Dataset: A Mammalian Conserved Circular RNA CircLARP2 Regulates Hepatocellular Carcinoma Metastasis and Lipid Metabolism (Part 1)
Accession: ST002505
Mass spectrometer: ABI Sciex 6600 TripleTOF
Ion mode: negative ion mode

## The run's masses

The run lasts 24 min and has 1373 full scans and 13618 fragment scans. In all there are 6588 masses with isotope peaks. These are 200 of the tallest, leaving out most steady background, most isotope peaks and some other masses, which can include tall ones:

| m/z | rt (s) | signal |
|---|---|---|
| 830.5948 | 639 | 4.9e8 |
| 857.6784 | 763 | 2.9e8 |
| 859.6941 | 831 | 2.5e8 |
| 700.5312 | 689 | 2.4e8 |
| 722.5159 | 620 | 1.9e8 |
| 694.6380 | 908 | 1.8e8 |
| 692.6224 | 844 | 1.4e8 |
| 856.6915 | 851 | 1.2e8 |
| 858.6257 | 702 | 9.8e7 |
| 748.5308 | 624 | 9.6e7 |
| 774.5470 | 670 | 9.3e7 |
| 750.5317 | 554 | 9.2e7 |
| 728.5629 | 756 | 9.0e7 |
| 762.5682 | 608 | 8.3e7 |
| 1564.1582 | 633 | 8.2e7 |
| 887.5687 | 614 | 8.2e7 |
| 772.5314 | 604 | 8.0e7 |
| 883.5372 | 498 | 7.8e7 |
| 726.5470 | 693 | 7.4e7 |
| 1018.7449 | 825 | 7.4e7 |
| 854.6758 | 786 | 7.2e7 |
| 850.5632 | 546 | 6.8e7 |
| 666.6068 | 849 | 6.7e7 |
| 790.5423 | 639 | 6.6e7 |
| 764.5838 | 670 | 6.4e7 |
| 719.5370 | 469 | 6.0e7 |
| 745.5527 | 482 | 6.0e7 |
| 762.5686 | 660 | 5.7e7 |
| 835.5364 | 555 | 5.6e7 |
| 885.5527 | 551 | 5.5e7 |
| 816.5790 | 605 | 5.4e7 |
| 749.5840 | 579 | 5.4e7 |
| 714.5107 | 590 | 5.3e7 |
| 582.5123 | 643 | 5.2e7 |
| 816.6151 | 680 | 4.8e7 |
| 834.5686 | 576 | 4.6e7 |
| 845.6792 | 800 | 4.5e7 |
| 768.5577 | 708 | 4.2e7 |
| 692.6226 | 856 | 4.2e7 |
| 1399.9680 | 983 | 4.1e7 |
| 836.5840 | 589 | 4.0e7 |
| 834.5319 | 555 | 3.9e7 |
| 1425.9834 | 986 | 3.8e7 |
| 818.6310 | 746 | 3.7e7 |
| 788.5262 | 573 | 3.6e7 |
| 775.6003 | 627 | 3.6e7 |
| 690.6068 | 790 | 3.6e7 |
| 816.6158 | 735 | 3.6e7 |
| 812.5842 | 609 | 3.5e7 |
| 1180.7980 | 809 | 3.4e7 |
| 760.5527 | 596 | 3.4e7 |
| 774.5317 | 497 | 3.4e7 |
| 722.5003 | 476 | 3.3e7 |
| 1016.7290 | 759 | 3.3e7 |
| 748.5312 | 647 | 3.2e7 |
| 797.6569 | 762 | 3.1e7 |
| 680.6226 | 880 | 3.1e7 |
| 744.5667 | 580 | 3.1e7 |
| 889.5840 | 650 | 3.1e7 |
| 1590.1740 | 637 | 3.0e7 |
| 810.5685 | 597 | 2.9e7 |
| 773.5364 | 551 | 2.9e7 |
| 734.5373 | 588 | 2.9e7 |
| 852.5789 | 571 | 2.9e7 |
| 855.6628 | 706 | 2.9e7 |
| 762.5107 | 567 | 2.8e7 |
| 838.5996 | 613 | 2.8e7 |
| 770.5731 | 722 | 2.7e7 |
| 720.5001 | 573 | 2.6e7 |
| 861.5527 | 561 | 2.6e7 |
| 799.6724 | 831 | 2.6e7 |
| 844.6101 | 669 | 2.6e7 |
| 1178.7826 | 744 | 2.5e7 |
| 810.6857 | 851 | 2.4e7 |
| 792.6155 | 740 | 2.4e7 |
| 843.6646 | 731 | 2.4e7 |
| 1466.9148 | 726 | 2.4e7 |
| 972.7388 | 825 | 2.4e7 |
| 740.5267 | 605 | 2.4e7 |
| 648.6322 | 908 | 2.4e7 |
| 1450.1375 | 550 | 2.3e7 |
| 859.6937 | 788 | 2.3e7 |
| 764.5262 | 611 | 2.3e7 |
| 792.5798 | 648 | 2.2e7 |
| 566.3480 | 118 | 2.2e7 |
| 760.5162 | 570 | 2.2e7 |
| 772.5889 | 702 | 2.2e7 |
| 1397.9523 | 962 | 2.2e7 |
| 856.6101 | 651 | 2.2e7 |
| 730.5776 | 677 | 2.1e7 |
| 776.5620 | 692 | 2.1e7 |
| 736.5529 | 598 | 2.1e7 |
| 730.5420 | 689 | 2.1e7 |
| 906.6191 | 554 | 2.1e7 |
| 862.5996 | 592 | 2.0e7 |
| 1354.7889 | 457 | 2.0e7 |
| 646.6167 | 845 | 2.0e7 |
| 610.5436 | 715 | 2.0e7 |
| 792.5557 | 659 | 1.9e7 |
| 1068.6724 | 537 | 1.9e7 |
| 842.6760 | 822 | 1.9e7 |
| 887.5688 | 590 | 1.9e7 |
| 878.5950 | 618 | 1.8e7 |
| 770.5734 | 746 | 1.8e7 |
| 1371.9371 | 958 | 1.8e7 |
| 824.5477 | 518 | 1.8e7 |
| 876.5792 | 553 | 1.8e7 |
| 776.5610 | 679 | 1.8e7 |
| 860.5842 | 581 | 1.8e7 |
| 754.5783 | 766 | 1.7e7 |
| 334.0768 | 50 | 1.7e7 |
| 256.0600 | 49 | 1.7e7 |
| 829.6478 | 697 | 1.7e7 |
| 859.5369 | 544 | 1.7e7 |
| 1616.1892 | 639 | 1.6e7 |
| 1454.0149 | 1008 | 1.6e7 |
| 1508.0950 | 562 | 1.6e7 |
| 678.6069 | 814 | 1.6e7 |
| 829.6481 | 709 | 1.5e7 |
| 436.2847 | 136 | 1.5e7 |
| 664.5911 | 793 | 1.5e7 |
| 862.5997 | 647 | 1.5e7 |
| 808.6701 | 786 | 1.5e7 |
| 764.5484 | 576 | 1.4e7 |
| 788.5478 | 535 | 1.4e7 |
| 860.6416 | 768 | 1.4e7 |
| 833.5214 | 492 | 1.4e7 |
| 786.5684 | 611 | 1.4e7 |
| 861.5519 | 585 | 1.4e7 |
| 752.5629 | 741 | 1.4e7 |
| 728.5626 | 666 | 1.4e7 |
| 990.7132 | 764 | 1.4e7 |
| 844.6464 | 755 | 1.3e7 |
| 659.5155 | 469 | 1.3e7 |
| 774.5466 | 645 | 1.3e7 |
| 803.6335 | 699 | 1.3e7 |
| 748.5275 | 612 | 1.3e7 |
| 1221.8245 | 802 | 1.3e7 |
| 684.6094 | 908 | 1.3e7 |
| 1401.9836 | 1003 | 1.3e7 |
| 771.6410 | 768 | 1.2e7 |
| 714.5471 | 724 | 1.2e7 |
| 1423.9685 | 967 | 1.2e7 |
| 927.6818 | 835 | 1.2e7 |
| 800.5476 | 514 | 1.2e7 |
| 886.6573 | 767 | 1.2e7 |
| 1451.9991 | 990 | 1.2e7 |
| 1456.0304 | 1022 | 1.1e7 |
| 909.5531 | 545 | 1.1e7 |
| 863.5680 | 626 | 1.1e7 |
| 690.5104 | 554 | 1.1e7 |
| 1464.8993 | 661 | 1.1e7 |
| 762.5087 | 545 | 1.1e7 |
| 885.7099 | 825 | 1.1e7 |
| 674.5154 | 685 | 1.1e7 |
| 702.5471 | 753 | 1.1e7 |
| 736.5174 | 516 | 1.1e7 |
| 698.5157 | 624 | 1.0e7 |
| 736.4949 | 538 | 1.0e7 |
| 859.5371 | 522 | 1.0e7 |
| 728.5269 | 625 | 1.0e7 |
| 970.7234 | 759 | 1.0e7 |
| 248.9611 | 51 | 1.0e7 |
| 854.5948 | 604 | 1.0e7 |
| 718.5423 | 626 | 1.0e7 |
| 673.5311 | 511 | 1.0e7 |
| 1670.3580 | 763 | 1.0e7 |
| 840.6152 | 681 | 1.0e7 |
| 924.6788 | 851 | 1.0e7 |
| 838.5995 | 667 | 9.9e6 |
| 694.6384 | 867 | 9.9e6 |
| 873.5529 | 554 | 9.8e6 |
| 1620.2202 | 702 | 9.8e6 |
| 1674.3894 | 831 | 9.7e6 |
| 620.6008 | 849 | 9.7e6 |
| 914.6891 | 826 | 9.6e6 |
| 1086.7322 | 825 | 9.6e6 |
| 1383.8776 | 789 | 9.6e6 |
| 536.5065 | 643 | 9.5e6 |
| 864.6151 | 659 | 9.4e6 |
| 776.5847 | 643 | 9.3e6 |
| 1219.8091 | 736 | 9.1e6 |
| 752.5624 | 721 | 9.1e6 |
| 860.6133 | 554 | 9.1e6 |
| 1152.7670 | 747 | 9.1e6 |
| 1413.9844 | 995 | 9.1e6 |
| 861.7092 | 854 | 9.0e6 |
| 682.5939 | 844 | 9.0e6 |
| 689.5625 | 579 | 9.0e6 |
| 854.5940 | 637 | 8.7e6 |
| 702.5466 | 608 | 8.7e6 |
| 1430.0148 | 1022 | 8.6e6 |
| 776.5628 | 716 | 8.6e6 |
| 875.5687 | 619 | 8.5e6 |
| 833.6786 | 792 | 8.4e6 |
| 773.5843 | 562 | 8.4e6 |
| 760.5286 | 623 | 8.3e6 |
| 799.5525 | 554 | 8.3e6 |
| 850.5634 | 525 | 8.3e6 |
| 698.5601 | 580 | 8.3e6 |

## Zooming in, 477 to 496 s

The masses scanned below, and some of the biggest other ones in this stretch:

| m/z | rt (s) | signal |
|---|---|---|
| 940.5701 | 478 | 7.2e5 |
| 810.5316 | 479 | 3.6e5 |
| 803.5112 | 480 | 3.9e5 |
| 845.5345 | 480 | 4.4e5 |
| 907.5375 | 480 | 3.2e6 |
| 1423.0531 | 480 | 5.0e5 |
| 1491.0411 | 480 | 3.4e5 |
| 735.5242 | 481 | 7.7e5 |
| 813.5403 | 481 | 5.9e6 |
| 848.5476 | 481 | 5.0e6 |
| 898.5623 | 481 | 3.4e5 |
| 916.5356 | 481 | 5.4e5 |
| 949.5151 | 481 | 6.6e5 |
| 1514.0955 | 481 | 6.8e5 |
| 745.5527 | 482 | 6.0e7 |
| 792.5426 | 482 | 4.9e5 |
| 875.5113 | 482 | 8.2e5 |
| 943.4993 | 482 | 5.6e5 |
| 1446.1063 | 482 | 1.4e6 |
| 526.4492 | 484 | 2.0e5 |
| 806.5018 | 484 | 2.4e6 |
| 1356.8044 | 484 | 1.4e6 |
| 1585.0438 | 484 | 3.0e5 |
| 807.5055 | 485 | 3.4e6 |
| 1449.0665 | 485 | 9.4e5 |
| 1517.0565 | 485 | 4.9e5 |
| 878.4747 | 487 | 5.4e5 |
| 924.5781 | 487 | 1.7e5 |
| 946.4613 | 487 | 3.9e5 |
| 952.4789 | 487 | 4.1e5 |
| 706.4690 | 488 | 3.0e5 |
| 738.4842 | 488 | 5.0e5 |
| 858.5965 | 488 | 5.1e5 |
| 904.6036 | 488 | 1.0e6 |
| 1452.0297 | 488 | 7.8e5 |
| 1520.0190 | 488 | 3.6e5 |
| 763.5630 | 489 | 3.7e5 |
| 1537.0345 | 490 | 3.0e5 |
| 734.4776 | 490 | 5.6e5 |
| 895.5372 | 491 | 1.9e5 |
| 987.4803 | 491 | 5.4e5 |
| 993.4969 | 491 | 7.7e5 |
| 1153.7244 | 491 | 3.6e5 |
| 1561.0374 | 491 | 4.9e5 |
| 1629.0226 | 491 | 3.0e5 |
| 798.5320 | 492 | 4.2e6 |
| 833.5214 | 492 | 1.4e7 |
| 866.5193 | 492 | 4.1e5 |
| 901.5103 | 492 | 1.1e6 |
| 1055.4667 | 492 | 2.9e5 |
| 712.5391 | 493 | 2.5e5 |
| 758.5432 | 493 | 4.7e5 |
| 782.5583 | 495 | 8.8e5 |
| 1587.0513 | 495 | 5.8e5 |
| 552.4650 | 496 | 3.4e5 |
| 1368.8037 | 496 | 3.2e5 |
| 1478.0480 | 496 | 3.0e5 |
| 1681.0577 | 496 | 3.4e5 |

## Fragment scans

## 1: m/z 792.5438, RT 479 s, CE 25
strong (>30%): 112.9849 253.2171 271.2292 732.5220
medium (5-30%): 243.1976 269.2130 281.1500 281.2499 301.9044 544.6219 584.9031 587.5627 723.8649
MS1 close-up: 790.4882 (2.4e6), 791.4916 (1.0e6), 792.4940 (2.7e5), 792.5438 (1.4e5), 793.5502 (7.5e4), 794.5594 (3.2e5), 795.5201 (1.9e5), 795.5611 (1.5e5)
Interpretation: Ion C41H79NO11P-, likely [M+HCOO]- of C40H78NO9P; structure open. (p = 0.94) Likely class: Glycerophospholipids. The spectrum may be mixed.
Peaks: 732.5220 C39H75NO9P-; 587.5627 C36H75O5-; 281.2499 C18H33O2-; 271.2292 C16H31O3-; 269.2130 C16H29O3-; 253.2171 C16H29O2-; 243.1976 C14H27O3-

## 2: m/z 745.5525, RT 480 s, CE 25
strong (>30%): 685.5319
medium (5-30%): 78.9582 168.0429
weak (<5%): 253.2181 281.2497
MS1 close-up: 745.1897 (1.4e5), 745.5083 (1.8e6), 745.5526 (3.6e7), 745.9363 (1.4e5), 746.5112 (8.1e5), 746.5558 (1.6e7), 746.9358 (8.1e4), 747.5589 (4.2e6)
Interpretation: SM 34:2;O2, C39H77N2O6P, [M+HCOO]-; sphingomyelin by its class-specific fragments.
Peaks: 685.5319 C38H74N2O6P-; 168.0429 C4H11NO4P-

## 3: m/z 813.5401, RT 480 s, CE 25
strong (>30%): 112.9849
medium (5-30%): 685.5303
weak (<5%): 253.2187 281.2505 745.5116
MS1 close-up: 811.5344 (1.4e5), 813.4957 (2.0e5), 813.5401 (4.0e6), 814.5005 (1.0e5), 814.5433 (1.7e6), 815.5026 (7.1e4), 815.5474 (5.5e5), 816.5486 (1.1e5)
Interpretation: Appears at about the same time as scan 2, and the two masses fit one molecule, C39H77N2O6P, as [M+HCOO]- there and [M+HCOO+HCOONa]- here. The ion is then C41H79N2NaO10P-.

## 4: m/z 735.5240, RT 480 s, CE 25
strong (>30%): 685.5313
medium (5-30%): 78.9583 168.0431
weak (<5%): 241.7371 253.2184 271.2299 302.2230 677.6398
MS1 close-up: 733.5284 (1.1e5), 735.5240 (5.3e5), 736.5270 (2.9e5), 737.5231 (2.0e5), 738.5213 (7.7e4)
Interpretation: Elutes with scan 2, and the two masses fit one molecule, C39H77N2O6P, as [M+HCOO]- there and [M+Cl]- here. That would make the ion C39H77ClN2O6P-.

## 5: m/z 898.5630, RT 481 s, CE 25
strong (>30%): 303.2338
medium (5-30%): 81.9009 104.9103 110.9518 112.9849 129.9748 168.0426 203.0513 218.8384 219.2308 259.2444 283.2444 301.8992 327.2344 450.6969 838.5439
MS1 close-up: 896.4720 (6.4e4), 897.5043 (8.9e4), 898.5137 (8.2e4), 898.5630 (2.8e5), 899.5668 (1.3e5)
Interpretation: Lipid: PC 20:4_22:6 (C50H80NO8P, [M+HCOO]-).
Peaks: 838.5439 C49H77NO8P-; 327.2344 C22H31O2-; 303.2338 C20H31O2-; 283.2444 C21H31-; 259.2444 C19H31-

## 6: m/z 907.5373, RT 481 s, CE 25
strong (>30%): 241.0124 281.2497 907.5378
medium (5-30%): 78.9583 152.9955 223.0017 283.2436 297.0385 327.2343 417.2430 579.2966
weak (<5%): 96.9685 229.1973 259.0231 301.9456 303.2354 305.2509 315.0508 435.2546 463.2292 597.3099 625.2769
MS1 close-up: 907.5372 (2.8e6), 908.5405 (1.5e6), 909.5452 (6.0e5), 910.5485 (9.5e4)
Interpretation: PI 18:1_22:6, C49H81O13P, [M-H]-; phosphatidylinositol by its class-specific fragments.
Peaks: 907.5378 C49H80O13P- (precursor); 597.3099 C34H45O9-; 579.2966 C27H48O11P-; 463.2292 C32H31O3-; 435.2546 C28H35O4-; 417.2430 C21H38O6P-; 327.2343 C22H31O2-; 297.0385 C9H14O9P-; 283.2436 C21H31-; 281.2497 C18H33O2-; 259.0231 C6H12O9P-; 241.0124 C6H10O8P-; 229.1973 C17H25-; 223.0017 C6H8O7P-; 152.9955 C3H6O5P-

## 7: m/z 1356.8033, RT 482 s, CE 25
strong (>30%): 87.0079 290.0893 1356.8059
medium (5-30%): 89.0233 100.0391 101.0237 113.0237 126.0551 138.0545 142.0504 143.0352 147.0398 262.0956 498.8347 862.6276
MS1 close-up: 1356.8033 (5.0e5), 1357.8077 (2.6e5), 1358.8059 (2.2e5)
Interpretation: Tentative composition C65H118N3O26-. (p = 0.66).
Peaks: 1356.8059 C65H118N3O26- (precursor); 862.6276 C46H88NO13-; 290.0893 C11H16NO8-; 143.0352 C6H7O4-

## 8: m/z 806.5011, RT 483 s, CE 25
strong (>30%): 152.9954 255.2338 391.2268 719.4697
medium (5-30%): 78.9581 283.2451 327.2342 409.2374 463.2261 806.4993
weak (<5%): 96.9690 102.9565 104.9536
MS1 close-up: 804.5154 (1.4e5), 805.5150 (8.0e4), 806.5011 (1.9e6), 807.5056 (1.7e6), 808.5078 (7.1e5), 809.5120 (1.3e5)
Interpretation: The fragments point to phosphatidylserine: PS 16:0_22:6, C44H74NO10P, [M-H]-.
Peaks: 806.4993 C44H73NO10P- (precursor); 719.4697 C41H68O8P-; 463.2261 C25H36O6P-; 409.2374 C19H38O7P-; 391.2268 C19H36O6P-; 327.2342 C22H31O2-; 255.2338 C16H31O2-; 152.9954 C3H6O5P-

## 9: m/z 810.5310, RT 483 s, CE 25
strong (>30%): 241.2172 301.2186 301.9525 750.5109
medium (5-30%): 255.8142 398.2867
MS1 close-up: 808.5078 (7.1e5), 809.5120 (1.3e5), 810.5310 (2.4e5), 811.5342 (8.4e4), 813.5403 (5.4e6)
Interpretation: Level 3: PC 15:0_20:5 | C43H76NO8P | [M+HCOO]-.
Peaks: 750.5109 C42H73NO8P-; 398.2867 C29H36N-; 301.2186 C20H29O2-; 241.2172 C15H29O2-

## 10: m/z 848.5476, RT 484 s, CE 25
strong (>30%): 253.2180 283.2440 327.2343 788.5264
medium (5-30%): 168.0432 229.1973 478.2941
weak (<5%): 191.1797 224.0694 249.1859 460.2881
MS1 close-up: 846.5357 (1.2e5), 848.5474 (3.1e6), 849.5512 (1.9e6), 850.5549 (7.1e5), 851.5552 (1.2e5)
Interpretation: The fragments point to phosphatidylcholine: PC 16:1_22:6, C46H78NO8P, [M+HCOO]-.
Peaks: 788.5264 C45H75NO8P-; 478.2941 C23H45NO7P-; 327.2343 C22H31O2-; 283.2440 C21H31-; 253.2180 C16H29O2-; 229.1973 C17H25-; 168.0432 C4H11NO4P-

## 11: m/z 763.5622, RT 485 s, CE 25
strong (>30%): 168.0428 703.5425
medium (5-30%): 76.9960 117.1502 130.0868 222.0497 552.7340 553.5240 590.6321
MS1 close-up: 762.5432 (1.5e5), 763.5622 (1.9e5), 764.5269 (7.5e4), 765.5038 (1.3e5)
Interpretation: Ion C40H80N2O9P-, likely [M+HCOO]- of C39H79N2O7P; structure open. This scan alone may not settle the call. (p = 0.84).
Peaks: 703.5425 C38H76N2O7P-; 168.0428 C4H11NO4P-; 130.0868 C6H12NO2-

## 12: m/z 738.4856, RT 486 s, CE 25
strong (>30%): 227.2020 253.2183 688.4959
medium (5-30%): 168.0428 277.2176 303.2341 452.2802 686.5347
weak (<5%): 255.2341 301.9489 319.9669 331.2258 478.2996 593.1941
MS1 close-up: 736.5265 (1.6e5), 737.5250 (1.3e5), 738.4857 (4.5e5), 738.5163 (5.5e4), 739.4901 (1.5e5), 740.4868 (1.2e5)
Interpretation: Ion C38H74ClNO8P-, likely [M+Cl]- of C38H74NO8P; structure open. (p = 0.86). Likely class: Glycerophospholipids.
Peaks: 303.2341 C20H31O2-; 277.2176 C18H29O2-; 253.2183 C16H29O2-; 227.2020 C14H27O2-

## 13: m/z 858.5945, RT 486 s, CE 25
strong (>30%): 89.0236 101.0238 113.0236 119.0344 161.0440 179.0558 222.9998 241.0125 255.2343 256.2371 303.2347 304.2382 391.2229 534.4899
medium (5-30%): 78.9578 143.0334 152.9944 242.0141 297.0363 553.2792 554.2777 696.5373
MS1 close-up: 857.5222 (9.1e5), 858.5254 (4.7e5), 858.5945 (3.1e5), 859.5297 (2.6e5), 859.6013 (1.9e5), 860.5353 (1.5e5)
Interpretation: Tentative composition C46H84NO13-. The spectrum may be mixed.

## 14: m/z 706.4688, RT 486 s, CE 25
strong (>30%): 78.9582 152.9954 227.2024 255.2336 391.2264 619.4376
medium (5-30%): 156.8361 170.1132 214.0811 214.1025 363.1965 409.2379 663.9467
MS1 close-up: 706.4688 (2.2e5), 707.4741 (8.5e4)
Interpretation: PS 14:0_16:0, C36H70NO10P, [M-H]-; phosphatidylserine by its class-specific fragments. Branching and the place of the chain on the backbone are not determined.
Peaks: 619.4376 C33H64O8P-; 409.2379 C19H38O7P-; 391.2264 C19H36O6P-; 255.2336 C16H31O2-; 227.2024 C14H27O2-; 152.9954 C3H6O5P-

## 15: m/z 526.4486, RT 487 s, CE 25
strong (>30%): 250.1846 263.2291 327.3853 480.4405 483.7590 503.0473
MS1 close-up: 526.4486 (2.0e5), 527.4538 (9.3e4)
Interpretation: Ion formula C31H60NO5-; adduct and structure open. This scan alone may not settle the call. Much of the strong signal is not assigned to this ion.

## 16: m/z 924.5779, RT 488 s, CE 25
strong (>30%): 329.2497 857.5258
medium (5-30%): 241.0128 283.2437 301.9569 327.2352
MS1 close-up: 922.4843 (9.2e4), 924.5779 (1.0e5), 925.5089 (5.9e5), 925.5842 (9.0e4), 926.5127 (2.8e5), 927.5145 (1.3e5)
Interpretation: Tentatively the lipid PC 44:11 (C52H82NO8P, [M+HCOO]-). (p = 0.51).
Peaks: 857.5258 C48H76NO10P-•; 329.2497 C22H33O2-; 283.2437 C21H31-; 241.0128 C6H10O8P-

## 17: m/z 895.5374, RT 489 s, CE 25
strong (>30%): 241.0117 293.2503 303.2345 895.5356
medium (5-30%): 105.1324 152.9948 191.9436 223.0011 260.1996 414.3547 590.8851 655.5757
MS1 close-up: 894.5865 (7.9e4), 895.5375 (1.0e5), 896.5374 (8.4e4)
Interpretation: Fragments are those of a phosphatidylinositol. Mass fits PI 19:2_20:4, C48H81O13P, as [M-H]-.
Peaks: 895.5356 C48H80O13P- (precursor); 303.2345 C20H31O2-; 293.2503 C19H33O2-; 241.0117 C6H10O8P-; 223.0011 C6H8O7P-

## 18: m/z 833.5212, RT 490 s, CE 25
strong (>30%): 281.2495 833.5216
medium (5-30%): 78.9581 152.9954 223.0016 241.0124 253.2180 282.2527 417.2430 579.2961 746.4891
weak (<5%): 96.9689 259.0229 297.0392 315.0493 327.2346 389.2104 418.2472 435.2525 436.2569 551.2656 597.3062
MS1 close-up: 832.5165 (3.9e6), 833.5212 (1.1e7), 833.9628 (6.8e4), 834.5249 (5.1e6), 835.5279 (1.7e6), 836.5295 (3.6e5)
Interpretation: phosphatidylinositol; PI 16:1_18:1; C43H79O13P; [M-H]-.
Peaks: 833.5216 C43H78O13P- (precursor); 597.3062 C27H50O12P-; 579.2961 C27H48O11P-; 551.2656 C25H44O11P-; 435.2525 C21H40O7P-; 417.2430 C21H38O6P-; 389.2104 C19H34O6P-; 327.2346 C22H31O2-; 297.0392 C9H14O9P-; 281.2495 C18H33O2-; 259.0229 C6H12O9P-; 253.2180 C16H29O2-; 241.0124 C6H10O8P-; 223.0016 C6H8O7P-; 152.9954 C3H6O5P-

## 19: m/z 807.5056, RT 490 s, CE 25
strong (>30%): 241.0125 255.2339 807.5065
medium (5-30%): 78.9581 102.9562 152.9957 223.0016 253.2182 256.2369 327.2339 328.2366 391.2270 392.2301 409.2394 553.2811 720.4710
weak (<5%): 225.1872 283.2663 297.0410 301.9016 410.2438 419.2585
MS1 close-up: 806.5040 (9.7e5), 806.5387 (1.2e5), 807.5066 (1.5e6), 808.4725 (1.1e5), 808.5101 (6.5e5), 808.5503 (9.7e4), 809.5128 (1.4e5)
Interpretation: phosphatidylinositol; PI 16:0_16:1; C41H77O13P; [M-H]-.
Peaks: 807.5065 C41H76O13P- (precursor); 553.2811 C25H46O11P-; 419.2585 C21H40O6P-; 409.2394 C26H33O4-; 391.2270 C19H36O6P-; 327.2339 C22H31O2-; 297.0410 C16H9O6-; 255.2339 C16H31O2-; 253.2182 C16H29O2-; 241.0125 C6H10O8P-; 225.1872 C14H25O2-; 223.0016 C6H8O7P-; 152.9957 C3H6O5P-

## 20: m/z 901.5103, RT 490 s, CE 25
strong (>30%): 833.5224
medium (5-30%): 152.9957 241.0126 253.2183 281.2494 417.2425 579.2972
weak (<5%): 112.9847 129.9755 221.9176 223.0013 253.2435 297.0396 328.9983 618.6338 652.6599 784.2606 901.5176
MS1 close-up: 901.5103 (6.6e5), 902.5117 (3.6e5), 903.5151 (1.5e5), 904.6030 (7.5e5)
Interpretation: Appears at about the same time as scan 18, and together they fit one molecule, C43H79O13P, as [M-H]- there and [M-H+HCOONa]- here. That would make the ion C44H79NaO15P-.
Peaks: 901.5176 C44H79NaO15P- (precursor); 833.5224 C43H78O13P-; 579.2972 C27H48O11P-; 281.2494 C18H33O2-; 253.2183 C16H29O2-

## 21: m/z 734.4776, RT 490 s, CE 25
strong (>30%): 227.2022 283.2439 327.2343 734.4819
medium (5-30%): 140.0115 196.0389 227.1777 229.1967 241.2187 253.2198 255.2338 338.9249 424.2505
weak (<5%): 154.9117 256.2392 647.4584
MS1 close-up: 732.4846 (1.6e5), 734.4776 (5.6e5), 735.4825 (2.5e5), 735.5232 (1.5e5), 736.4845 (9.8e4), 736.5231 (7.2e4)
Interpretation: Lipid: PE 14:0_22:6 (C41H70NO8P, [M-H]-). Double-bond positions are not determined.
Peaks: 734.4819 C41H69NO8P- (precursor); 424.2505 C26H34NO4-; 327.2343 C22H31O2-; 283.2439 C21H31-; 255.2338 C16H31O2-; 241.2187 C15H29O2-; 229.1967 C17H25-; 227.2022 C14H27O2-; 196.0389 C5H11NO5P-; 140.0115 C2H7NO4P-

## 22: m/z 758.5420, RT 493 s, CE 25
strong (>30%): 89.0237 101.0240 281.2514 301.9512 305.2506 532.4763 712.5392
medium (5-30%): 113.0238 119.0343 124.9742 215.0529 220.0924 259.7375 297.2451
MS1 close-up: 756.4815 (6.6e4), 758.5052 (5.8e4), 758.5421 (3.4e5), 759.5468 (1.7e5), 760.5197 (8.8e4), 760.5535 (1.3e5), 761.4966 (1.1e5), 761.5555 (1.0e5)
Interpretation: Ion formula C41H76NO11-; adduct and structure open. (p = 0.97).
Peaks: 712.5392 C40H74NO9-; 532.4763 C34H62NO3-; 297.2451 C18H33O3-; 113.0238 C5H5O3-; 101.0240 C4H5O3-; 89.0237 C3H5O3-

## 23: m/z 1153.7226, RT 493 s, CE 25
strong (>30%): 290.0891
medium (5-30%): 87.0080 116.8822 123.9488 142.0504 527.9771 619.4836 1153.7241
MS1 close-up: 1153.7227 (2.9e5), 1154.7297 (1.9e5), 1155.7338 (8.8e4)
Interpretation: Ion C57H105N2O21-, likely [M-H]- of C57H106N2O21; structure open. (p = 0.82).
Ranked candidates for C57H106N2O21 [M-H]-: GM3 d18:0/16:0, CCCCCCCCCCCCCCCC(=O)NC(COC1OC(CO)C(OC2OC(CO)C(O)C(OC3(C(=O)O)CC(O)C(NC(C)=O)C(C(O)C(O)CO)O3)C2O)C(O)C1O)C(O)CCCCCCCCCCCCCCC (0.26); GM3 d20:0/14:0, CCCCCCCCCCCCCCCCCC(O)C(COC1OC(CO)C(OC2OC(CO)C(O)C(OC3(C(=O)O)CC(O)C(NC(C)=O)C(C(O)C(O)CO)O3)C2O)C(O)C1O)NC(=O)CCCCCCCCCCCCC (0.16); CCCCCCCCCCCCCCCCCCC(=O)NC(COC1OC(CO)C(OC2OC(CO)C(O)C(OC3(C(=O)O)CC(O)C(NC(C)=O)C(C(O)C(O)CO)O3)C2O)C(O)C1O)C(O)CCCCCCCCCCCC (0.05); other (0.53)
Peaks: 1153.7241 C57H105N2O21- (precursor); 290.0891 C11H16NO8-; 142.0504 C6H8NO3-

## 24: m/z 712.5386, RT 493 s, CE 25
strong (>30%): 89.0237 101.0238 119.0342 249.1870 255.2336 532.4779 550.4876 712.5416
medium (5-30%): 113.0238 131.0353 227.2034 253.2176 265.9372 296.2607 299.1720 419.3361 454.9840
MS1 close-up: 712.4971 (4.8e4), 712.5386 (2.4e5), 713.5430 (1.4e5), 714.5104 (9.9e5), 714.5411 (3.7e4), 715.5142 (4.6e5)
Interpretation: Elutes with scan 22, which has this ion among its fragments, so it may be a piece formed before the scan. Without that clue: Ion C40H74NO9-, likely [M-H]- of C40H75NO9; structure open. (p = 0.97). Likely class: Sphingolipids.
Peaks: 712.5416 C40H74NO9- (precursor); 299.1720 C12H27O8-; 296.2607 C18H34NO2-; 255.2336 C16H31O2-; 253.2176 C16H29O2-; 249.1870 C16H25O2-; 131.0353 C5H7O4-; 113.0238 C5H5O3-; 101.0238 C4H5O3-; 89.0237 C3H5O3-

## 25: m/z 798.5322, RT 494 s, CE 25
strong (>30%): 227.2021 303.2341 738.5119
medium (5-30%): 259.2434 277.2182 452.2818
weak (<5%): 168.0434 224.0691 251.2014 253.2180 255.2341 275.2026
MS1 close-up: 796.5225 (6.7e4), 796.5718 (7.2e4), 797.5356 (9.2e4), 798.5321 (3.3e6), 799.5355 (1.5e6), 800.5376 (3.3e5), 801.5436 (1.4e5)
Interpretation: Level 3: PC 14:0_20:4 | C42H76NO8P | [M+HCOO]-.
Peaks: 738.5119 C41H73NO8P-; 303.2341 C20H31O2-; 277.2182 C18H29O2-; 275.2026 C18H27O2-; 259.2434 C19H31-; 253.2180 C16H29O2-; 227.2021 C14H27O2-; 168.0434 C4H11NO4P-

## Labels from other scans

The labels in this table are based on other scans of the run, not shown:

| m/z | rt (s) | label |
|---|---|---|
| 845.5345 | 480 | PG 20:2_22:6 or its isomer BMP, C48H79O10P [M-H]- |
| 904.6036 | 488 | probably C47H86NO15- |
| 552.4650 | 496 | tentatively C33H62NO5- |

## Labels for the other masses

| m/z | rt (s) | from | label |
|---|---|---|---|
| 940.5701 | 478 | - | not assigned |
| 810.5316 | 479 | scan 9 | PC 15:0_20:5, C43H76NO8P [M+HCOO]- |
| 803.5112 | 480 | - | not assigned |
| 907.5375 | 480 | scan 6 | PI 18:1_22:6, C49H81O13P [M-H]- |
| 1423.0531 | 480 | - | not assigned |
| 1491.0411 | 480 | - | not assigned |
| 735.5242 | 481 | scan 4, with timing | probably [M+Cl]- of the molecule that gives 745.5527 (SM 34:2;O2) |
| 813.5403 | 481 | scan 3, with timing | probably [M+HCOO+HCOONa]- of the molecule that gives 745.5527 (SM 34:2;O2) |
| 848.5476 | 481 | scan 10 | PC 16:1_22:6, C46H78NO8P [M+HCOO]- |
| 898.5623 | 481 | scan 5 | PC 20:4_22:6, C50H80NO8P [M+HCOO]- |
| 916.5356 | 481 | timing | probably [M+HCOO+HCOONa]- of the molecule that gives 848.5476 (PC 16:1_22:6) |
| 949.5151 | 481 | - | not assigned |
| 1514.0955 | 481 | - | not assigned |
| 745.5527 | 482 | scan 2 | SM 34:2;O2, C39H77N2O6P [M+HCOO]- |
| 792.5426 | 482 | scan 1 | probably C40H78NO9P [M+HCOO]- (the spectrum may be mixed) |
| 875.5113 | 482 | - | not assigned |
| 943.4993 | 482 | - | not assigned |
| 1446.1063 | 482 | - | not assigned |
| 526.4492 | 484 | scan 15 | probably C31H60NO5- (the spectrum may be mixed) |
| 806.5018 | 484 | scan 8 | PS 16:0_22:6, C44H74NO10P [M-H]- |
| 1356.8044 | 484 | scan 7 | tentatively C65H118N3O26- |
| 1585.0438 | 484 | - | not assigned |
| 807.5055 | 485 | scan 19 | PI 16:0_16:1, C41H77O13P [M-H]- |
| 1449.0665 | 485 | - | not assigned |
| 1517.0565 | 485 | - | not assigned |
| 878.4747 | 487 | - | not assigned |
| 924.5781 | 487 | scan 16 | tentatively PC 44:11, C52H82NO8P [M+HCOO]- |
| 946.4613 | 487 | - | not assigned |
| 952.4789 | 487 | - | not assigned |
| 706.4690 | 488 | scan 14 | PS 14:0_16:0, C36H70NO10P [M-H]- |
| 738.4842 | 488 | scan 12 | probably C38H74NO8P [M+Cl]- |
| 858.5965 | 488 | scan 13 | tentatively C46H84NO13- (the spectrum may be mixed) |
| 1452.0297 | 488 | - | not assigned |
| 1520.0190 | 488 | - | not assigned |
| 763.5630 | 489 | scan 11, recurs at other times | probably C39H79N2O7P [M+HCOO]- (perhaps background, or a peak's tail) |
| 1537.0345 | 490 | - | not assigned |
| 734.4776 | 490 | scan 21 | PE 14:0_22:6, C41H70NO8P [M-H]- |
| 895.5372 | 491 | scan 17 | PI 19:2_20:4, C48H81O13P [M-H]- |
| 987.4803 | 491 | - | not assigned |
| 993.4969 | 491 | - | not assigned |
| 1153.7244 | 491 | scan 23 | probably C57H106N2O21 [M-H]- |
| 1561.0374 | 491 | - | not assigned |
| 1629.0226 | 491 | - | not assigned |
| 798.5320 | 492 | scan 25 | PC 14:0_20:4, C42H76NO8P [M+HCOO]- |
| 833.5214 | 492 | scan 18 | PI 16:1_18:1, C43H79O13P [M-H]- |
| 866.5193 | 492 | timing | probably [M+HCOO+HCOONa]- of the molecule that gives 798.5320 (PC 14:0_20:4) |
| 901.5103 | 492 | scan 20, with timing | probably [M-H+HCOONa]- of the molecule that gives 833.5214 (PI 16:1_18:1) |
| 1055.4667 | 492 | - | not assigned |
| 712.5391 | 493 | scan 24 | probably C40H75NO9 [M-H]- |
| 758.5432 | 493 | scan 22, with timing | probably [M+HCOO]- of the molecule that gives 712.5391 (C40H75NO9) |
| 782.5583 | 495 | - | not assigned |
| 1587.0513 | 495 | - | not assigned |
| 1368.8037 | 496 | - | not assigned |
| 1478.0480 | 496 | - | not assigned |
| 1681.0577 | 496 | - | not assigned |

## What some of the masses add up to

- At 481 s, 2 masses probably come from one molecule, PC 16:1_22:6 (C46H78NO8P): 848.5476 [M+HCOO]- and 916.5356 [M+HCOO+HCOONa]-.
- At 482 s, 3 masses probably come from one molecule, SM 34:2;O2 (C39H77N2O6P): 745.5527 [M+HCOO]-, 735.5242 [M+Cl]- and 813.5403 [M+HCOO+HCOONa]-.
- At 492 s, 2 masses probably come from one molecule, PI 16:1_18:1 (C43H79O13P): 833.5214 [M-H]- and 901.5103 [M-H+HCOONa]-.
- At 492 s, 2 masses probably come from one molecule, PC 14:0_20:4 (C42H76NO8P): 798.5320 [M+HCOO]- and 866.5193 [M+HCOO+HCOONa]-.
- At 493 s, 2 masses probably come from one molecule, C40H75NO9: 712.5391 [M-H]- and 758.5432 [M+HCOO]-.